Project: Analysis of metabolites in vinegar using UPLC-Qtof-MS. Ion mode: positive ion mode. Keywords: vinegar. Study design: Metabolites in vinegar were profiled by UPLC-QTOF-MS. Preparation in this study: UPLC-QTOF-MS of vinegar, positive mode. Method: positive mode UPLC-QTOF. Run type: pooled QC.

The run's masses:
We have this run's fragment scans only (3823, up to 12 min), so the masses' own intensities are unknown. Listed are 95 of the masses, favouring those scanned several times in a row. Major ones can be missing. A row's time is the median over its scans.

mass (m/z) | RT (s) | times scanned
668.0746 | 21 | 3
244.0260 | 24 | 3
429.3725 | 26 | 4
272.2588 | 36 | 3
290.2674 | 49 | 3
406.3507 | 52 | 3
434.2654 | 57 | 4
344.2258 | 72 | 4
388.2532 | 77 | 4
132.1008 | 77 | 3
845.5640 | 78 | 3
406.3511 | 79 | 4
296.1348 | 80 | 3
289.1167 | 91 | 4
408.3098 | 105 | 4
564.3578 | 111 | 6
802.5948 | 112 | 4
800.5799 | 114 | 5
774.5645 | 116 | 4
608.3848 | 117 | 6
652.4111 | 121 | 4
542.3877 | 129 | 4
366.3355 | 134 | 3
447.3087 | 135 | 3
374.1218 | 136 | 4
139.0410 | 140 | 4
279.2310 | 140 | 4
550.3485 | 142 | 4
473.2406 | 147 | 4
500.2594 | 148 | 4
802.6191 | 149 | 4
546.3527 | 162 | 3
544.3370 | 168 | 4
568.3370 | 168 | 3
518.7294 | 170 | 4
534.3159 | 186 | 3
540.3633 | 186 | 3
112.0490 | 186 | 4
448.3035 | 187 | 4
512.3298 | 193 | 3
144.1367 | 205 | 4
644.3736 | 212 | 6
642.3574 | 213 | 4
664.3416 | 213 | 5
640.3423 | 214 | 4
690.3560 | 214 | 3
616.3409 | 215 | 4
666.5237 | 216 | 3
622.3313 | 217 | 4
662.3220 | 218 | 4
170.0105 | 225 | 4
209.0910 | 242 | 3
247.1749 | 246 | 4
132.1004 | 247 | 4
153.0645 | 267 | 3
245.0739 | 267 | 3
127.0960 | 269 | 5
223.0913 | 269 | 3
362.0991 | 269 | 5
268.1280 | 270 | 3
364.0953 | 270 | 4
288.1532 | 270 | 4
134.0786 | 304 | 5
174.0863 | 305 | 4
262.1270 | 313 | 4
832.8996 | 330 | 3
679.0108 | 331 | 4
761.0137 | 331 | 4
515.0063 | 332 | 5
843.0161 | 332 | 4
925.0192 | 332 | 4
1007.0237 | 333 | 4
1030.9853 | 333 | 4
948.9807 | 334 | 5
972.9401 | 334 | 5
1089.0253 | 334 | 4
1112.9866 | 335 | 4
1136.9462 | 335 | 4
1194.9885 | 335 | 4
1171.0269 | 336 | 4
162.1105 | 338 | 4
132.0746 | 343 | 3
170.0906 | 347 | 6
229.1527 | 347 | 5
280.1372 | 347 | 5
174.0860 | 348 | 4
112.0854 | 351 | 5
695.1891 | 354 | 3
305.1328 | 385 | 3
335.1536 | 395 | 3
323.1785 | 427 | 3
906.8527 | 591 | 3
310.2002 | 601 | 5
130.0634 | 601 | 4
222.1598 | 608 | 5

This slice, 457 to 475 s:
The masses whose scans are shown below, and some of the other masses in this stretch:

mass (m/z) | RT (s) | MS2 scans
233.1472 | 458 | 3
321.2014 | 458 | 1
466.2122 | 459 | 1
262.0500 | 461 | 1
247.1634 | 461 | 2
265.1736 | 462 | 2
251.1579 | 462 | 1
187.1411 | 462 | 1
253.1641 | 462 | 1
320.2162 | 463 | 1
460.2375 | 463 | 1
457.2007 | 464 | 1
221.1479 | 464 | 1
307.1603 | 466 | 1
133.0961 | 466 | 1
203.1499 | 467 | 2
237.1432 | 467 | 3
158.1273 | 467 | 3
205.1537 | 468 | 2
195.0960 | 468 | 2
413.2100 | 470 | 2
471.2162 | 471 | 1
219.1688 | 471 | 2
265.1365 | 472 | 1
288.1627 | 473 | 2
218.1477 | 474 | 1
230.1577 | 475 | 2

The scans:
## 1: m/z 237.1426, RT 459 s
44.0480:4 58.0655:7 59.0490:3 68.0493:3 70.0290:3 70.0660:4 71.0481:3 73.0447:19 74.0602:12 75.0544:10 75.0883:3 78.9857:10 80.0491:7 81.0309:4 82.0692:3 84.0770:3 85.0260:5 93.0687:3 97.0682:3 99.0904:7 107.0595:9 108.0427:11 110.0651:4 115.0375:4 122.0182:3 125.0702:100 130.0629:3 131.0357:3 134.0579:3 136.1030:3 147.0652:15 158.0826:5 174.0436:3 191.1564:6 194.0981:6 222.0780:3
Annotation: Small ions: 99.0904 C5H11N2+, 75.0544 C2H7N2O+, 74.0602 C3H8NO+, 58.0655 C3H8N+. Ranked ion formulas (unconfirmed): C9H21N2O5+, score 0.22.

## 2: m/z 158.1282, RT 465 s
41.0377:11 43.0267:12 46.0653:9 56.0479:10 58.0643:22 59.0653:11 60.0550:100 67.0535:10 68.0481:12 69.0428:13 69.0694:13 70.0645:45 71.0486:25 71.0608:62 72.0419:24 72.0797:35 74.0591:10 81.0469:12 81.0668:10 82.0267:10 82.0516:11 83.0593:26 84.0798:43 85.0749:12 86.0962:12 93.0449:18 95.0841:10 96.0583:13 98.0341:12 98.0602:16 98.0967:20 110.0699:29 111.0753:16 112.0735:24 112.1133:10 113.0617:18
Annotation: Tentative composition C7H16N3O+. Possibly formed in the source.
Fragment ions: 41.0377: C3H5+ | 46.0653: C2H8N+ | 56.0479: C3H6N+ | 58.0643: C3H8N+ | 67.0535: C5H7+ (C2H9N3O lost) | 68.0481: C4H6N+ (C3H10N2O lost) | 69.0428: C3H5N2+ (C4H11NO lost) | 69.0694: C5H9+ (C2H7N3O lost) | 70.0645: C4H8N+ (C3H8N2O lost) | 71.0486: C4H7O+ (C3H9N3 lost) | 71.0608: C3H7N2+ (C4H9NO lost) | 72.0797: C4H10N+ (C3H6N2O lost) | 74.0591: C3H8NO+ (C4H8N2 lost) | 82.0267: C4H4NO+ | 83.0593: C4H7N2+ (C3H9NO lost) | 84.0798: C5H10N+ (C2H6N2O lost) | 85.0749: C4H9N2+ (C3H7NO lost) | 86.0962: C5H12N+ (C2H4N2O lost) | 98.0602: C5H8NO+ (C2H8N2 lost) | 98.0967: C6H12N+ (CH4N2O lost) | 110.0699: C5H8N3+ | 112.0735: C6H10NO+ (CH6N2 lost)

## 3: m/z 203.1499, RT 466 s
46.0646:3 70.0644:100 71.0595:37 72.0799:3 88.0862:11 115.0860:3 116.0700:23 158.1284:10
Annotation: The ion is C8H19N4O2+. Likely class: Carboxylic acids and derivatives.
Chance of each structure for C8H18N4O2 [M+H]+: 16% Symmetric dimethylarginine, CN=C(NC)NCCCC(N)C(=O)O | 4% N,N-dimethylarginine, [H]N=C(NCCCC(N)C(=O)O)N(C)C | 80% none of these
Fragment ions: 70.0644: C4H8N+ | 71.0595: C3H7N2+ | 88.0862: C3H10N3+ | 116.0700: C5H10NO2+ (C3H9N3 lost) | 158.1284: C7H16N3O+ (CH3NO lost)

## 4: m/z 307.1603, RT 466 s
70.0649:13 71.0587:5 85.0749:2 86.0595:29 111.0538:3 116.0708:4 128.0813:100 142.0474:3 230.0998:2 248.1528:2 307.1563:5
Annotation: Small ions: 86.0595 C4H8NO+, 71.0587 C3H7N2+, 70.0649 C4H8N+.

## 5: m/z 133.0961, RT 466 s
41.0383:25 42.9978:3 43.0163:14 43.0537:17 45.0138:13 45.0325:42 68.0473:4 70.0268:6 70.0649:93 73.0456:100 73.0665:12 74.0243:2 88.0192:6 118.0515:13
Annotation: Likely formula C5H12N2O2 ([M+H]+, ion C5H13N2O2+). Likely class: Carboxylic acids and derivatives.
Chance of each structure for C5H12N2O2 [M+H]+: 13% Ornithine, NCCCC(N)C(=O)O | 87% none of these
Fragment ions: 41.0383: C3H5+ (C2H8N2O2 lost) | 43.0163: C2H3O+ (C3H10N2O lost) | 43.0537: C3H7+ (C2H6N2O2 lost) | 45.0325: C2H5O+ (C3H8N2O lost) | 68.0473: C4H6N+ | 70.0268: C3H4NO+ | 70.0649: C4H8N+ (CH5NO2 lost)

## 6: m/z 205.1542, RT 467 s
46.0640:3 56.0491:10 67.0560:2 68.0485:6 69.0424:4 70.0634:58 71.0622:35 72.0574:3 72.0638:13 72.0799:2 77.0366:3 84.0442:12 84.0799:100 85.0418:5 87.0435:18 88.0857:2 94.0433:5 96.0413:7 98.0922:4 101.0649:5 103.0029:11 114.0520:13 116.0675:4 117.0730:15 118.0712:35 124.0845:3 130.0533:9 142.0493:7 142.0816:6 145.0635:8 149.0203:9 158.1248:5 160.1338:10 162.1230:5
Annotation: Mass differences fit CH3NO to 160.1338. Small ions: 160.1338 C8H18NO2+, 87.0435 C4H7O2+, 84.0799 C5H10N+, 70.0634 C4H8N+, 56.0491 C3H6N+. Commonly read as 84.0799 (lysine or pipecolate immonium), 70.0634 (proline immonium), though other structures fit.

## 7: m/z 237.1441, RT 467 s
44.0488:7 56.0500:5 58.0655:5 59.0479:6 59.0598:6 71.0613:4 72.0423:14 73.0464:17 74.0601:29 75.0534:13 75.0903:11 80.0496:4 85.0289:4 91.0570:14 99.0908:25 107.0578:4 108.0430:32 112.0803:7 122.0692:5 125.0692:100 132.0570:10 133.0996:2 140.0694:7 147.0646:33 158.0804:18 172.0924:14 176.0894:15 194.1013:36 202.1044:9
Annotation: Small ions: 99.0908 C5H11N2+, 75.0903 C3H11N2+, 75.0534 C2H7N2O+, 74.0601 C3H8NO+, 72.0423 C3H6NO+, 59.0598 C2H7N2+, 59.0479 C3H7O+, 58.0655 C3H8N+, 56.0500 C3H6N+, 44.0488 C2H6N+.

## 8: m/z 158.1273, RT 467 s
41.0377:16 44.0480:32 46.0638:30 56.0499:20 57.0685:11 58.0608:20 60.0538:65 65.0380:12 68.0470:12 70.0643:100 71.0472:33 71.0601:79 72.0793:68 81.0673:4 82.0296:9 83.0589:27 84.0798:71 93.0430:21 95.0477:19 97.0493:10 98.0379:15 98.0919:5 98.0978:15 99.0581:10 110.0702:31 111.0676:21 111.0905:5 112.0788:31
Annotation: Tentative composition C7H16N3O+. Possibly formed in the source.
Fragment ions: 41.0377: C3H5+ | 44.0480: C2H6N+ | 46.0638: C2H8N+ | 56.0499: C3H6N+ | 57.0685: C4H9+ | 65.0380: C5H5+ | 70.0643: C4H8N+ (C3H8N2O lost) | 71.0601: C3H7N2+ (C4H9NO lost) | 72.0793: C4H10N+ (C3H6N2O lost) | 82.0296: C4H4NO+ | 83.0589: C4H7N2+ (C3H9NO lost) | 84.0798: C5H10N+ (C2H6N2O lost) | 110.0702: C5H8N3+ | 111.0905: C6H11N2+ (CH5NO lost)

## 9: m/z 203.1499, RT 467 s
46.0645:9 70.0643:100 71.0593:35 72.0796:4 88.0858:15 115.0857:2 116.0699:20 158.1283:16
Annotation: Likely formula C8H18N4O2 ([M+H]+, ion C8H19N4O2+). Likely class: Carboxylic acids and derivatives.
Fragment ions: 46.0645: C2H8N+ | 70.0643: C4H8N+ | 71.0593: C3H7N2+ | 72.0796: C4H10N+ | 88.0858: C3H10N3+ | 116.0699: C5H10NO2+ (C3H9N3 lost) | 158.1283: C7H16N3O+ (CH3NO lost)

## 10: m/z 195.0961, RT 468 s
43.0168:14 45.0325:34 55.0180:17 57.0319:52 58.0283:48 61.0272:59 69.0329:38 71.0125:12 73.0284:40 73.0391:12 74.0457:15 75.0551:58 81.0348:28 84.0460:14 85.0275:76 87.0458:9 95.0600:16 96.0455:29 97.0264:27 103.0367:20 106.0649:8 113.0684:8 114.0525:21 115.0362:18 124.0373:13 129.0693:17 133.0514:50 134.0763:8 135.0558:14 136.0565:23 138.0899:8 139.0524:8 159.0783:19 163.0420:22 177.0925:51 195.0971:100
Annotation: Likely formula C6H14N2O5 ([M+H]+, ion C6H15N2O5+).
Fragment ions: 43.0168: C2H3O+ | 45.0325: C2H5O+ | 55.0180: C3H3O+ | 57.0319: C3H5O+ | 58.0283: C2H4NO+ | 61.0272: C2H5O2+ | 69.0329: C4H5O+ | 71.0125: C3H3O2+ | 73.0284: C3H5O2+ | 73.0391: C2H5N2O+ | 75.0551: C2H7N2O+ | 81.0348: C5H5O+ | 85.0275: C4H5O2+ | 95.0600: C5H7N2+ | 96.0455: C5H6NO+ | 97.0264: C5H5O2+ | 103.0367: C4H7O3+ (C2H8N2O2 lost) | 113.0684: C5H9N2O+ | 114.0525: C5H8NO2+ | 124.0373: C6H6NO2+ | 195.0971: C6H15N2O5+ (precursor)

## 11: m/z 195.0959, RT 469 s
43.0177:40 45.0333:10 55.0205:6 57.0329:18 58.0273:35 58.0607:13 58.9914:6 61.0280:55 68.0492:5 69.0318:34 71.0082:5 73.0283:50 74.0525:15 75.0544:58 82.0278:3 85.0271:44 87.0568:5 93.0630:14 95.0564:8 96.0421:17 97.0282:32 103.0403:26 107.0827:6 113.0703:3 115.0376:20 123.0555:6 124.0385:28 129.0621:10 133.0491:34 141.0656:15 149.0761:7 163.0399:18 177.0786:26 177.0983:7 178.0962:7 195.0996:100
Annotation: Mass differences fit 3 H2O to 141.0656. Small ions: 75.0544 C2H7N2O+, 73.0283 C3H5O2+, 61.0280 C2H5O2+, 58.0273 C2H4NO+, 57.0329 C3H5O+, 45.0333 C2H5O+, 43.0177 C2H3O+. Ranked ion formulas (unconfirmed): C6H15N2O5+, score 0.31.

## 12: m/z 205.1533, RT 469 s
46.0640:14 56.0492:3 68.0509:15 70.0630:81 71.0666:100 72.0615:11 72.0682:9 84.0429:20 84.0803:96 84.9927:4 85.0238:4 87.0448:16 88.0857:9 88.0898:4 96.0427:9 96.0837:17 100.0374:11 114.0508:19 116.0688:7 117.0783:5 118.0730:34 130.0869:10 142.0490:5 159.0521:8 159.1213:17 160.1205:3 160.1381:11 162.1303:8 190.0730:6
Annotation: Tentative composition C8H19N4O2+. What was isolated is the M+2 isotope of that ion.

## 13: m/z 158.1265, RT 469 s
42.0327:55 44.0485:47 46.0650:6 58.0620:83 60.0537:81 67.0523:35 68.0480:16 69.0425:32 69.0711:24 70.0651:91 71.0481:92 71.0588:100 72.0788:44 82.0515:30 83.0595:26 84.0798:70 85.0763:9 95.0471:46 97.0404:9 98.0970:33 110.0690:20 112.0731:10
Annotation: Small ions: 84.0798 C5H10N+, 72.0788 C4H10N+, 71.0588 C3H7N2+, 69.0425 C3H5N2+, 46.0650 C2H8N+, 44.0485 C2H6N+, 42.0327 C2H4N+. Commonly read as 84.0798 (lysine or pipecolate immonium), though other structures fit. Ranked ion formulas (unconfirmed): C7H16N3O+, score 0.28.

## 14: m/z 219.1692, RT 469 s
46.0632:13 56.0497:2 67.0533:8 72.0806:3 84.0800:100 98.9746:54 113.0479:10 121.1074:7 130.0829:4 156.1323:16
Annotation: Likely formula C10H22N2O3 ([M+H]+, ion C10H23N2O3+).
Fragment ions: 46.0632: C2H8N+ | 67.0533: C5H7+ | 84.0800: C5H10N+

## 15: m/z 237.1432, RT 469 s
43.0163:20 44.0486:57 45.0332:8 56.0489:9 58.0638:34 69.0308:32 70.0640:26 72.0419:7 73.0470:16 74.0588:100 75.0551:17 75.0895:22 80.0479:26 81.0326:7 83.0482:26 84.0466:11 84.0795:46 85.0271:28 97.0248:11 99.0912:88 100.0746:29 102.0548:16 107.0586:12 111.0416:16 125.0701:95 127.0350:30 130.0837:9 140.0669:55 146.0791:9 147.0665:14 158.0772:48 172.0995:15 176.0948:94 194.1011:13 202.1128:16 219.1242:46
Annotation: Small ions: 146.0791 C6H12NO3+, 102.0548 C4H8NO2+, 99.0912 C5H11N2+, 84.0795 C5H10N+, 75.0895 C3H11N2+, 75.0551 C2H7N2O+, 74.0588 C3H8NO+, 70.0640 C4H8N+, 58.0638 C3H8N+, 56.0489 C3H6N+, 45.0332 C2H5O+, 44.0486 C2H6N+, 43.0163 C2H3O+. Commonly read as 84.0795 (lysine or pipecolate immonium), 70.0640 (proline immonium), though other structures fit. Ranked ion formulas (unconfirmed): C10H17N6O+, score 0.09.

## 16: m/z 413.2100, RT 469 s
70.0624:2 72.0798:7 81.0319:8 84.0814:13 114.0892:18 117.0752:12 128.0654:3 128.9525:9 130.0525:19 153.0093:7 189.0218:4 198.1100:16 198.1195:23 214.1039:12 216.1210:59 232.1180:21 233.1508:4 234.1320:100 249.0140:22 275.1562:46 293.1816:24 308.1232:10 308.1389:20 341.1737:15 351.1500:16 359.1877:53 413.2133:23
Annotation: Small ions: 84.0814 C5H10N+, 72.0798 C4H10N+.

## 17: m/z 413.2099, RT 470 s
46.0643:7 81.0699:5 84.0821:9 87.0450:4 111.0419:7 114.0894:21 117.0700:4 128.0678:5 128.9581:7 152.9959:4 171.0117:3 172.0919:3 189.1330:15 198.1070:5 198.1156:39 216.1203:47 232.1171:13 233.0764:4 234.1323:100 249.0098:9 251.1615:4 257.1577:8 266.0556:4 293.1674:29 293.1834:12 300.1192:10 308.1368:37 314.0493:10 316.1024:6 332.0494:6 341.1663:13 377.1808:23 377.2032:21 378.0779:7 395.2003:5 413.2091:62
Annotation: Small ions: 84.0821 C5H10N+, 81.0699 C6H9+, 46.0643 C2H8N+.

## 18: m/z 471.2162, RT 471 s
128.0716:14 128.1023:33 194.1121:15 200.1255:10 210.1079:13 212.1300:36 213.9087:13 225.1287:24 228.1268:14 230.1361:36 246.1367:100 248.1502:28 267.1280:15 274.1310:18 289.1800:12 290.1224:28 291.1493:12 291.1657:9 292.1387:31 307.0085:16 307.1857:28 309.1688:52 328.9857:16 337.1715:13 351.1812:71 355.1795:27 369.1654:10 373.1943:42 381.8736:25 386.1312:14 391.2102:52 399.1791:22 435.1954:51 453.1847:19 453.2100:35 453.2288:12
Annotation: Mass differences fit 2 H2O to 435.1954. Small ions: 128.0716 C6H10NO2+.

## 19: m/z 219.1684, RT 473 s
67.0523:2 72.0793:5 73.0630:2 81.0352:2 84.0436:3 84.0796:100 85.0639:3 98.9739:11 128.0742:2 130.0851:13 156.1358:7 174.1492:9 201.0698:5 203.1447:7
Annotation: Likely formula C10H22N2O3 ([M+H]+, ion C10H23N2O3+). This scan alone may not settle the call.
Fragment ions: 72.0793: C4H10N+ | 84.0796: C5H10N+ | 130.0851: C6H12NO2+ (C4H11NO lost) | 156.1358: C9H18NO+ (CH5NO2 lost) | 174.1492: C9H20NO2+ (CH3NO lost)

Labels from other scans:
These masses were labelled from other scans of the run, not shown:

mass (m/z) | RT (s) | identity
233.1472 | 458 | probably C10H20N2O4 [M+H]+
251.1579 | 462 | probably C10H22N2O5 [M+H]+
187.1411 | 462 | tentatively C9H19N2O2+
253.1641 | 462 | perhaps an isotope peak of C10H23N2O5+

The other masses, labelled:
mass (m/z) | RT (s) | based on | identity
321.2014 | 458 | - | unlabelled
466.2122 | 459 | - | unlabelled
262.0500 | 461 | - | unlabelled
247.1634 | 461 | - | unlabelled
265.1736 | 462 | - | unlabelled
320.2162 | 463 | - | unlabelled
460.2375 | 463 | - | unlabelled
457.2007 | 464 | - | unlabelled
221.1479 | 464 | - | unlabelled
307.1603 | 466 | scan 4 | unlabelled
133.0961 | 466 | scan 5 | probably C5H12N2O2 [M+H]+
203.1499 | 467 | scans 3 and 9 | probably C8H18N4O2 [M+H]+
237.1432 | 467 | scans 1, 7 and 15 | unlabelled
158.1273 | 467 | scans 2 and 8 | tentatively C7H16N3O+
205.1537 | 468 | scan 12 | perhaps an isotope peak of C8H19N4O2+
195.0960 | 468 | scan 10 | probably C6H14N2O5 [M+H]+
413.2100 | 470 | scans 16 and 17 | unlabelled
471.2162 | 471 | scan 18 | unlabelled
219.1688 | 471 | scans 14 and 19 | probably C10H22N2O3 [M+H]+
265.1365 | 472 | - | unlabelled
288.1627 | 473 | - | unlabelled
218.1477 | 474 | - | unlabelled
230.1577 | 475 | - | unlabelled